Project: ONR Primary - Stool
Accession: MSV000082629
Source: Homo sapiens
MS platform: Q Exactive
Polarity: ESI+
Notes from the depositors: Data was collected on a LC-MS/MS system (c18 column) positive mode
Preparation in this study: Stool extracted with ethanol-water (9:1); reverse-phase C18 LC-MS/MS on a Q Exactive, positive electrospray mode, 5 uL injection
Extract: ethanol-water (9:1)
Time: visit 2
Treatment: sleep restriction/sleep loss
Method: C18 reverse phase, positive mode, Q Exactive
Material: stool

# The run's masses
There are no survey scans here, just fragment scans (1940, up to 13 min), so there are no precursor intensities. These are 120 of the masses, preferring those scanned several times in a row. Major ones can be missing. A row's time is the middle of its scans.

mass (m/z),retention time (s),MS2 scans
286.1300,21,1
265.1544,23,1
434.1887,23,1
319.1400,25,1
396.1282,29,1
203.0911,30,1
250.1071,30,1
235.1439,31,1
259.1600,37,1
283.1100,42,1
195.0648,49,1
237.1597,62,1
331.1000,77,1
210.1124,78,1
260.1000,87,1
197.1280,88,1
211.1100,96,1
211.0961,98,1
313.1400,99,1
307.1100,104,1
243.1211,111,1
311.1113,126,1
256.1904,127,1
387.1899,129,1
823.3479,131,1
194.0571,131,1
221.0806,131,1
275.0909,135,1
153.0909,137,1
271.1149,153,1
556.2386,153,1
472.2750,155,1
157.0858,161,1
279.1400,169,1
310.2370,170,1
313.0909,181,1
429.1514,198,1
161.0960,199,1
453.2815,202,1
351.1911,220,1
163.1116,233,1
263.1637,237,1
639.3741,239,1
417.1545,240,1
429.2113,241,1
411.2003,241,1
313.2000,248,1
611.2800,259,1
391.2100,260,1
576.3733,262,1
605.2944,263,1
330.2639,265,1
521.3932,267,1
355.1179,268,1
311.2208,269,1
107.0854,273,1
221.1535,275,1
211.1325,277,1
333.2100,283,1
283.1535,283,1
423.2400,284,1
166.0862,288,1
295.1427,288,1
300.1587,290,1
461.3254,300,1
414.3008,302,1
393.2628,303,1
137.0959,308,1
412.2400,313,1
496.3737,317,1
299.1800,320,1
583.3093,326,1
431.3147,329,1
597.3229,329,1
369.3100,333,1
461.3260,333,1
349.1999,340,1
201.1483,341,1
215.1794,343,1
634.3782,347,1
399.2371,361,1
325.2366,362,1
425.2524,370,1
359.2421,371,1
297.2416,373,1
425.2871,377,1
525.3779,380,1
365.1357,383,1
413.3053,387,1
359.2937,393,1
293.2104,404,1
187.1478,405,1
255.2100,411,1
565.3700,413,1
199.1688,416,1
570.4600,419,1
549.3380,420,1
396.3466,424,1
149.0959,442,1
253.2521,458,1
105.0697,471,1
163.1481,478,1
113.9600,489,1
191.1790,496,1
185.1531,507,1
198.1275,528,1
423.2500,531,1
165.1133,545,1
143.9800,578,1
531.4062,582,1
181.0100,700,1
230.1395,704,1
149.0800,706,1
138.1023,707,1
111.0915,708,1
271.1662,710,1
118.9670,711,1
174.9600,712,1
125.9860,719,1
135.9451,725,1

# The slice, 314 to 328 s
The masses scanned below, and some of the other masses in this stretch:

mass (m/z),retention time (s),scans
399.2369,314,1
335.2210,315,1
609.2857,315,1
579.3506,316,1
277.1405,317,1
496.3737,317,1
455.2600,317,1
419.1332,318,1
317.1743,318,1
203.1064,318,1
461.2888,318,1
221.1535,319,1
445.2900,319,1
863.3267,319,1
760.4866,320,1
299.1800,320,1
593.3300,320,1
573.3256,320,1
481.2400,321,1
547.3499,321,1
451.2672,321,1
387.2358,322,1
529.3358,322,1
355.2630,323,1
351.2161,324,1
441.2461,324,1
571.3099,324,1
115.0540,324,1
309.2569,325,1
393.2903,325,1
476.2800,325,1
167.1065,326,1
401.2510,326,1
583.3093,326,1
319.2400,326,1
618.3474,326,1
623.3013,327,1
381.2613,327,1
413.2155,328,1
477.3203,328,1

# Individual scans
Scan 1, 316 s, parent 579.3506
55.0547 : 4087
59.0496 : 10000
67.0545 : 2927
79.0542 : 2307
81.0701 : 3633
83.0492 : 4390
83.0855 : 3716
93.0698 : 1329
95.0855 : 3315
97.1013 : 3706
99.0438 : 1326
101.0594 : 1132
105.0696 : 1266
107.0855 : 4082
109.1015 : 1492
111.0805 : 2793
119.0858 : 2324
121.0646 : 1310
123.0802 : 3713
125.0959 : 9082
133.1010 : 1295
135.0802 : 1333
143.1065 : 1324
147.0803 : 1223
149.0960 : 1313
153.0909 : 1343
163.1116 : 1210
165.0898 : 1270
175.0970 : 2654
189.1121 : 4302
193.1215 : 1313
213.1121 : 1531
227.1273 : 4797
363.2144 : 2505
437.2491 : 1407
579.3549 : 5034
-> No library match. Tentative formulas, best first: C32H51O9+, score 0.35. By mass alone: 125.0959 C8H13O+, 107.0855 C8H11+, 83.0492 C5H7O+, 59.0496 C3H7O+, 55.0547 C4H7+.

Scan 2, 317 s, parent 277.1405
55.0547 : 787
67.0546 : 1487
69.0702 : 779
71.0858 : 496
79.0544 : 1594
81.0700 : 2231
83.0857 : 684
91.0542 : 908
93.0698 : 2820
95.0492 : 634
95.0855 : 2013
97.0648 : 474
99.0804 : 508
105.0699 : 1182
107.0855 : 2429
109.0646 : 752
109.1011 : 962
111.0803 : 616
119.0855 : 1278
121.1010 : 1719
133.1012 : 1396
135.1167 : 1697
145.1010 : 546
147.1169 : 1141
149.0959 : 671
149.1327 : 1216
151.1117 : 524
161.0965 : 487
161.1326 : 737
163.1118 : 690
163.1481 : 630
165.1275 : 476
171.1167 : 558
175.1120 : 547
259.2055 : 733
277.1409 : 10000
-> C14H22NaO4+; most likely C14H22O4 as [M+Na]+. No structure assigned.

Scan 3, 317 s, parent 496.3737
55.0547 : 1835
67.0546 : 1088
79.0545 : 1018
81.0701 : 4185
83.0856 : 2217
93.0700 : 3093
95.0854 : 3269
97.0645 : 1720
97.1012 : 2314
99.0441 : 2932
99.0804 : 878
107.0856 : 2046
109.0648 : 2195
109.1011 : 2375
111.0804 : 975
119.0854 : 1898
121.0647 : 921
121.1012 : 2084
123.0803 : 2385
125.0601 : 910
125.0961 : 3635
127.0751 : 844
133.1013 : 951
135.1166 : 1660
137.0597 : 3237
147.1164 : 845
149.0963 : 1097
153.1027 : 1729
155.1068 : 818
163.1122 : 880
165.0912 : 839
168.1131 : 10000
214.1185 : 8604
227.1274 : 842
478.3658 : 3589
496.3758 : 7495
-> Assigned ions: 214.1185 C9H16N3O3+, 168.1131 C8H14N3O+. Tentative composition C27H50N3O5+.

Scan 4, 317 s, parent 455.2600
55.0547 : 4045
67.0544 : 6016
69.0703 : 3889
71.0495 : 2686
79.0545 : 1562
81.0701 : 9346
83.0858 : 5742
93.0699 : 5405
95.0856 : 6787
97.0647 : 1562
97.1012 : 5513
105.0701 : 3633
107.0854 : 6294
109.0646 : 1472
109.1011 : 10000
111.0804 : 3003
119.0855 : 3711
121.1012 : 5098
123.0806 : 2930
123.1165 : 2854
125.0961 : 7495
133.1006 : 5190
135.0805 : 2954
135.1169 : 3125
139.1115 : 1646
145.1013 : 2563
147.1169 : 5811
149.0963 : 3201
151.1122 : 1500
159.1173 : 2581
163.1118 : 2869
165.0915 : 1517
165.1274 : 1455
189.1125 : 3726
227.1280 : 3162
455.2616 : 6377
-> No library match. Tentative formulas, best first: C22H40NaO8+, score 0.14. By mass alone: 125.0961 C8H13O+, 109.1011 C8H13+, 107.0854 C8H11+, 95.0856 C7H11+, 81.0701 C6H9+.

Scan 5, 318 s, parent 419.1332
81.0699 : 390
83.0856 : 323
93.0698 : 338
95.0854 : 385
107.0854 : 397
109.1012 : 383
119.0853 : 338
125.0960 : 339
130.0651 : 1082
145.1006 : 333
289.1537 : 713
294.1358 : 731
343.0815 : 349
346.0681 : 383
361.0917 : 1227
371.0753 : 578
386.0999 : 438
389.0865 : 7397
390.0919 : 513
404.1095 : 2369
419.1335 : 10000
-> [M+H]+ of C21H22O9; a weak lead is 7-Hydroxy-3,3',4',5,6,8-hexamethoxyflavone, COc1ccc(-c2oc3c(OC)c(O)c(OC)c(OC)c3c(=O)c2OC)cc1OC or something close to it.

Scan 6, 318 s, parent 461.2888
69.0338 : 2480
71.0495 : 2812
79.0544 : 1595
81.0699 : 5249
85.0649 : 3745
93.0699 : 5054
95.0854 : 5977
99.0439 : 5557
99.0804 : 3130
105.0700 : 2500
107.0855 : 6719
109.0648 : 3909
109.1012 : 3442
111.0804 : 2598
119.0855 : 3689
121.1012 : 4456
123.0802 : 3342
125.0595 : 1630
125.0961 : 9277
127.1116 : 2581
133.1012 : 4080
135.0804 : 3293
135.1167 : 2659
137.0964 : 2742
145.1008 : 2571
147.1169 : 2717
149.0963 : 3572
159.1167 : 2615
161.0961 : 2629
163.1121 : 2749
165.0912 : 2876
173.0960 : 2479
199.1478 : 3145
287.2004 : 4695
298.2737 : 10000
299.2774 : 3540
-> Composition C27H41O6+; not identified further.

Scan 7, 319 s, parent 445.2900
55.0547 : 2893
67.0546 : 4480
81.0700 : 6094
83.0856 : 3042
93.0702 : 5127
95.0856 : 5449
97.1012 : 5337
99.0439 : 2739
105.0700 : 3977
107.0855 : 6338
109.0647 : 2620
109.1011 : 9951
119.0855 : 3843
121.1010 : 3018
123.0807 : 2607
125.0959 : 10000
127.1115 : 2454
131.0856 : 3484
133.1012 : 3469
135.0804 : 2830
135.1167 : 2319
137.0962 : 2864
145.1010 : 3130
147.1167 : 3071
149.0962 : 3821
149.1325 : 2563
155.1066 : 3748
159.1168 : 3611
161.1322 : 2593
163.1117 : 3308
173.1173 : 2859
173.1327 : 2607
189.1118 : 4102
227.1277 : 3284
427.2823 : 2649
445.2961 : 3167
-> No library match. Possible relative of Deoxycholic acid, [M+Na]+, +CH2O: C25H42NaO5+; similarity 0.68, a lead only. No confident formula. By mass alone: 125.0959 C8H13O+, 109.1011 C8H13+, 107.0855 C8H11+, 95.0856 C7H11+, 81.0700 C6H9+.

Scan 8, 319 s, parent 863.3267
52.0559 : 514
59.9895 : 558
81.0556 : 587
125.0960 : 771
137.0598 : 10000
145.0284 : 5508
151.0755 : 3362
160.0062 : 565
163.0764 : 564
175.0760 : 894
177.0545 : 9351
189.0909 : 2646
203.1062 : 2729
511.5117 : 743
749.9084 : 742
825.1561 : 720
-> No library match. No confident formula. By mass alone: 151.0755 C9H11O2+, 137.0598 C8H9O2+, 125.0960 C8H13O+.

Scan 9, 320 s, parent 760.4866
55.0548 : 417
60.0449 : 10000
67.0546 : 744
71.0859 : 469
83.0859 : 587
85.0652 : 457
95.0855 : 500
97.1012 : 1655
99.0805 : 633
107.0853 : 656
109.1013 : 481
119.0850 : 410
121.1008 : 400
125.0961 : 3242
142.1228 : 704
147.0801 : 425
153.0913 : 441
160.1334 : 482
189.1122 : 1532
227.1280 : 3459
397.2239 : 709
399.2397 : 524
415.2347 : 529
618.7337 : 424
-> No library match. No confident formula. By mass alone: 142.1228 C8H16NO+, 125.0961 C8H13O+, 97.1012 C7H13+, 67.0546 C5H7+, 60.0449 C2H6NO+.

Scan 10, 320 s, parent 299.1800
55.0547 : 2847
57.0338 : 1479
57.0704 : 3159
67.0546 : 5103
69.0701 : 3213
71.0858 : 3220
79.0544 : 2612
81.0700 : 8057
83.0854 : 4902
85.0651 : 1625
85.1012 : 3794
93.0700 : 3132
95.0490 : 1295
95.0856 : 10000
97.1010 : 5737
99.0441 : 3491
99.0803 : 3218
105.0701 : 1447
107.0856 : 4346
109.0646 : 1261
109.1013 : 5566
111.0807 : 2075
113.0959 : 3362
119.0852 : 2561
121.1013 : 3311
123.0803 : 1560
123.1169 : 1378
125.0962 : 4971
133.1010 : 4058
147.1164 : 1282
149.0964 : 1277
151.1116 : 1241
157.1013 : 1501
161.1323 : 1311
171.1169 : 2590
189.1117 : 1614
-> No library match. No confident formula. By mass alone: 109.1013 C8H13+, 97.1010 C7H13+, 95.0856 C7H11+, 81.0700 C6H9+, 67.0546 C5H7+.

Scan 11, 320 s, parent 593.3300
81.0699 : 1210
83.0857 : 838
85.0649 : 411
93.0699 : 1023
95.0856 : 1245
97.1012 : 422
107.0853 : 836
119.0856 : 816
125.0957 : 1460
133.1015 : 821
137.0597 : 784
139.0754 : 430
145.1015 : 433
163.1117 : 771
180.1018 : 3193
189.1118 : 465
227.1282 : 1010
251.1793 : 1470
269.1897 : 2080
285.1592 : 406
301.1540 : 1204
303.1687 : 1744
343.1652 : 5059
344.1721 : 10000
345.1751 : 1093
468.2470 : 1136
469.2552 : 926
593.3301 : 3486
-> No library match. No confident formula. By mass alone: 125.0957 C8H13O+, 95.0856 C7H11+, 93.0699 C7H9+, 83.0857 C6H11+, 81.0699 C6H9+.

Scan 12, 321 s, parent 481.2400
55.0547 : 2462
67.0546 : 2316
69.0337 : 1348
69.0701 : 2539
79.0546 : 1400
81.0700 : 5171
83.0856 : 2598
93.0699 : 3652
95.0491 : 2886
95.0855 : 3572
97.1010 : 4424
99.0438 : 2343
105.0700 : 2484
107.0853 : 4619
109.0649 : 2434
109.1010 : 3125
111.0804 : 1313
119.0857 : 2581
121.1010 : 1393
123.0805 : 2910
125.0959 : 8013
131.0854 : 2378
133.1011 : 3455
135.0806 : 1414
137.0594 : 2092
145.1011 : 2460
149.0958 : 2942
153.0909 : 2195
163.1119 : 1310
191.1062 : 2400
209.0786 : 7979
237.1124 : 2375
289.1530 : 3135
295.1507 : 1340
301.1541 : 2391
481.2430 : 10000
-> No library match. Tentative formulas, best first: C23H38NaO9+, score 0.12. By mass alone: 125.0959 C8H13O+, 107.0853 C8H11+, 97.1010 C7H13+, 93.0699 C7H9+, 81.0700 C6H9+.

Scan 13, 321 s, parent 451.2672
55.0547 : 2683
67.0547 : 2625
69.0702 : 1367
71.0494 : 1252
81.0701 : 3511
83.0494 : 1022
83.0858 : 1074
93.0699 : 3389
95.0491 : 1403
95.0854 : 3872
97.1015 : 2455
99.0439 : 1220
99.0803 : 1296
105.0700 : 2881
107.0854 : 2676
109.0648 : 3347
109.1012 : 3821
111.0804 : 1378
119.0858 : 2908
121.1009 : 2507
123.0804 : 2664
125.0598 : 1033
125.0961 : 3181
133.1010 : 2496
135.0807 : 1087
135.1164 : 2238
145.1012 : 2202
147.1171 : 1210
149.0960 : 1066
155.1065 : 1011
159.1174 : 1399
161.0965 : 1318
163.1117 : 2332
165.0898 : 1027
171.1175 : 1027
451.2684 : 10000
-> Tentative composition C25H39O7+. A better scan would help confirm this.

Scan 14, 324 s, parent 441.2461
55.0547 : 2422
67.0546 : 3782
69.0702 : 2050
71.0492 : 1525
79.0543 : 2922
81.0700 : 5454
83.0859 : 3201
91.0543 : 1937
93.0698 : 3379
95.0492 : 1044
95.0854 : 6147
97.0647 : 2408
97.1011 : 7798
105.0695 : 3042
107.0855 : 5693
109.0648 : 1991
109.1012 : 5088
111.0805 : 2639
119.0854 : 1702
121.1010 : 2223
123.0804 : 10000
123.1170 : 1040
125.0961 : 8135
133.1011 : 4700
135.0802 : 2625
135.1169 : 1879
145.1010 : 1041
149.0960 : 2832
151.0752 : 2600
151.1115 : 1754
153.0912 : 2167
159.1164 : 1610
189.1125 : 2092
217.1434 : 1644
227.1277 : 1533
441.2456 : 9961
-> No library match. Tentative formulas, best first: C23H37O8+, score 0.30. By mass alone: 125.0961 C8H13O+, 123.0804 C8H11O+, 107.0855 C8H11+, 97.1011 C7H13+, 95.0854 C7H11+.

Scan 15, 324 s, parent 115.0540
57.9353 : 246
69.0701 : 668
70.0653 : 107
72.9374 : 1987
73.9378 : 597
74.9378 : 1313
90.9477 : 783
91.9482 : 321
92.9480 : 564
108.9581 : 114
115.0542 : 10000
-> Tentative composition C9H7+. May be an in-source fragment.

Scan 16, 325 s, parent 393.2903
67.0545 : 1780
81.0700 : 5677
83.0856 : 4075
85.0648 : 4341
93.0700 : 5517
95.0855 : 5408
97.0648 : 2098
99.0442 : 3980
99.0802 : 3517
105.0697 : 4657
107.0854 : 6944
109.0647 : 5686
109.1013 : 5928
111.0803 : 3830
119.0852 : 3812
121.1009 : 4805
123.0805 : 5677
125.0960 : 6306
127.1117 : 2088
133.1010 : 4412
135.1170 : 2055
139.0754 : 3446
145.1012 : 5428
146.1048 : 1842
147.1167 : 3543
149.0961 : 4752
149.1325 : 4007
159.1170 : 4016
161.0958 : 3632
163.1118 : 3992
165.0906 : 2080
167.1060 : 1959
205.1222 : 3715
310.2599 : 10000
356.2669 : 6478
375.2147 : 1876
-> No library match. No confident formula. By mass alone: 125.0960 C8H13O+, 109.1013 C8H13+, 109.0647 C7H9O+, 107.0854 C8H11+, 81.0700 C6H9+.

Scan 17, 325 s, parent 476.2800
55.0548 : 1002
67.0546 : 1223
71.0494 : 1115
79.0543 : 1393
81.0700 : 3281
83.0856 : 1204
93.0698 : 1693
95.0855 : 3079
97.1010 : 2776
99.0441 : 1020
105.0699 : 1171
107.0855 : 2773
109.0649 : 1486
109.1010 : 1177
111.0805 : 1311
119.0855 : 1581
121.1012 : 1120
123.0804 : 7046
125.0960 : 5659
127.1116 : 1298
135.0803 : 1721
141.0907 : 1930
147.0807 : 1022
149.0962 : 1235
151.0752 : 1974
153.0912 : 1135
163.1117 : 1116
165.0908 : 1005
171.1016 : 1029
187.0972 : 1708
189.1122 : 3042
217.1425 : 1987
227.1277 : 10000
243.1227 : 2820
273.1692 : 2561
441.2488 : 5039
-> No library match. No confident formula. By mass alone: 125.0960 C8H13O+, 123.0804 C8H11O+, 97.1010 C7H13+, 95.0855 C7H11+, 81.0700 C6H9+.

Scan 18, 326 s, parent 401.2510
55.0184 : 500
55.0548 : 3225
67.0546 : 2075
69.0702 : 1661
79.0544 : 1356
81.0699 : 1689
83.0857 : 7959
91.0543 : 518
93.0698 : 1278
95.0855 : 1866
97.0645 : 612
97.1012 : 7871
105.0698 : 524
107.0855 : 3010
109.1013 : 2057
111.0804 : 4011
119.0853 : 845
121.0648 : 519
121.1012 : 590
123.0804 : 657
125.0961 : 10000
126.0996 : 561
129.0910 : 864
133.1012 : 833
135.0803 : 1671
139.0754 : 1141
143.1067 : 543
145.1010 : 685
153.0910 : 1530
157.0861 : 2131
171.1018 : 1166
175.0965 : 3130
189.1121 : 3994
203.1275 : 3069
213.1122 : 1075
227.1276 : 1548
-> C21H37O7+; most likely C21H36O7 as [M+H]+. No structure assigned.
Ranked candidates for C21H36O7 [M+H]+: Bonactin, CCC(O)CC1CCC(C(C)C(=O)OC(C)CC2CCC(C(C)C(=O)O)O2)O1 (0.10) | other (0.90)

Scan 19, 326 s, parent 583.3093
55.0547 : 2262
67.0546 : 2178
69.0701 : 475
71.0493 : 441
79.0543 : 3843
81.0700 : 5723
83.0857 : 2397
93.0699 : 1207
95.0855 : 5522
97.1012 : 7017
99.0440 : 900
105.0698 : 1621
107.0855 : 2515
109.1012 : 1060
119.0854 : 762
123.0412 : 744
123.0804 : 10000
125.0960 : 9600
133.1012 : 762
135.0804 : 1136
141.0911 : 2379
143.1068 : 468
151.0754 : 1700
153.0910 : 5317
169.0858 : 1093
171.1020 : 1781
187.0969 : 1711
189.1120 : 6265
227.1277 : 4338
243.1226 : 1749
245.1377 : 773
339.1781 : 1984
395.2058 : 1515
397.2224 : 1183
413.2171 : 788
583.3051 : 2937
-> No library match. Tentative formulas, best first: C30H47O11+, score 0.41. By mass alone: 125.0960 C8H13O+, 123.0804 C8H11O+, 97.1012 C7H13+, 95.0855 C7H11+, 81.0700 C6H9+.

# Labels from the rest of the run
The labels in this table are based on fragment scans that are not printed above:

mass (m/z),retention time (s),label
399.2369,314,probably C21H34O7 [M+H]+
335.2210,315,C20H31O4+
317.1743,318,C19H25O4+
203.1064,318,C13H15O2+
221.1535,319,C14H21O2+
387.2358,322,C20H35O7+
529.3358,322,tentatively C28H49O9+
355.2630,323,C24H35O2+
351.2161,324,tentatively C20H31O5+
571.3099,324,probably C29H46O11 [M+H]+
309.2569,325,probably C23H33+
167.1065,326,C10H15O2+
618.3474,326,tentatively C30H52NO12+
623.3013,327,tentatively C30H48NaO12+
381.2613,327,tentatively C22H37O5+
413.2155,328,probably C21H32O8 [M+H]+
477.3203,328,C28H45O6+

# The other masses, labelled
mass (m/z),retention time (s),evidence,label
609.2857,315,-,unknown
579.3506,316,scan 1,unknown
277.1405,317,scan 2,probably C14H22O4 [M+Na]+
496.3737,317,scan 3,tentatively C27H50N3O5+
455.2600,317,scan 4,unknown
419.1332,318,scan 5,"tentatively 7-Hydroxy-3,3',4',5,6,8-hexamethoxyflavone or an isomer, C21H22O9 [M+H]+"
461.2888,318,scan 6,C27H41O6+
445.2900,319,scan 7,unknown
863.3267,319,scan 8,unknown
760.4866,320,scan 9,unknown
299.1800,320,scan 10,unknown
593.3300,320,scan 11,unknown
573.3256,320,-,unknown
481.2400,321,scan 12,unknown
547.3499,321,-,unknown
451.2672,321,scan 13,tentatively C25H39O7+
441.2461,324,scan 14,unknown
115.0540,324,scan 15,tentatively C9H7+
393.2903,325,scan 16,unknown
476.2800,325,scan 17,unknown
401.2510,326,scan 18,probably C21H36O7 [M+H]+
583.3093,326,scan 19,unknown
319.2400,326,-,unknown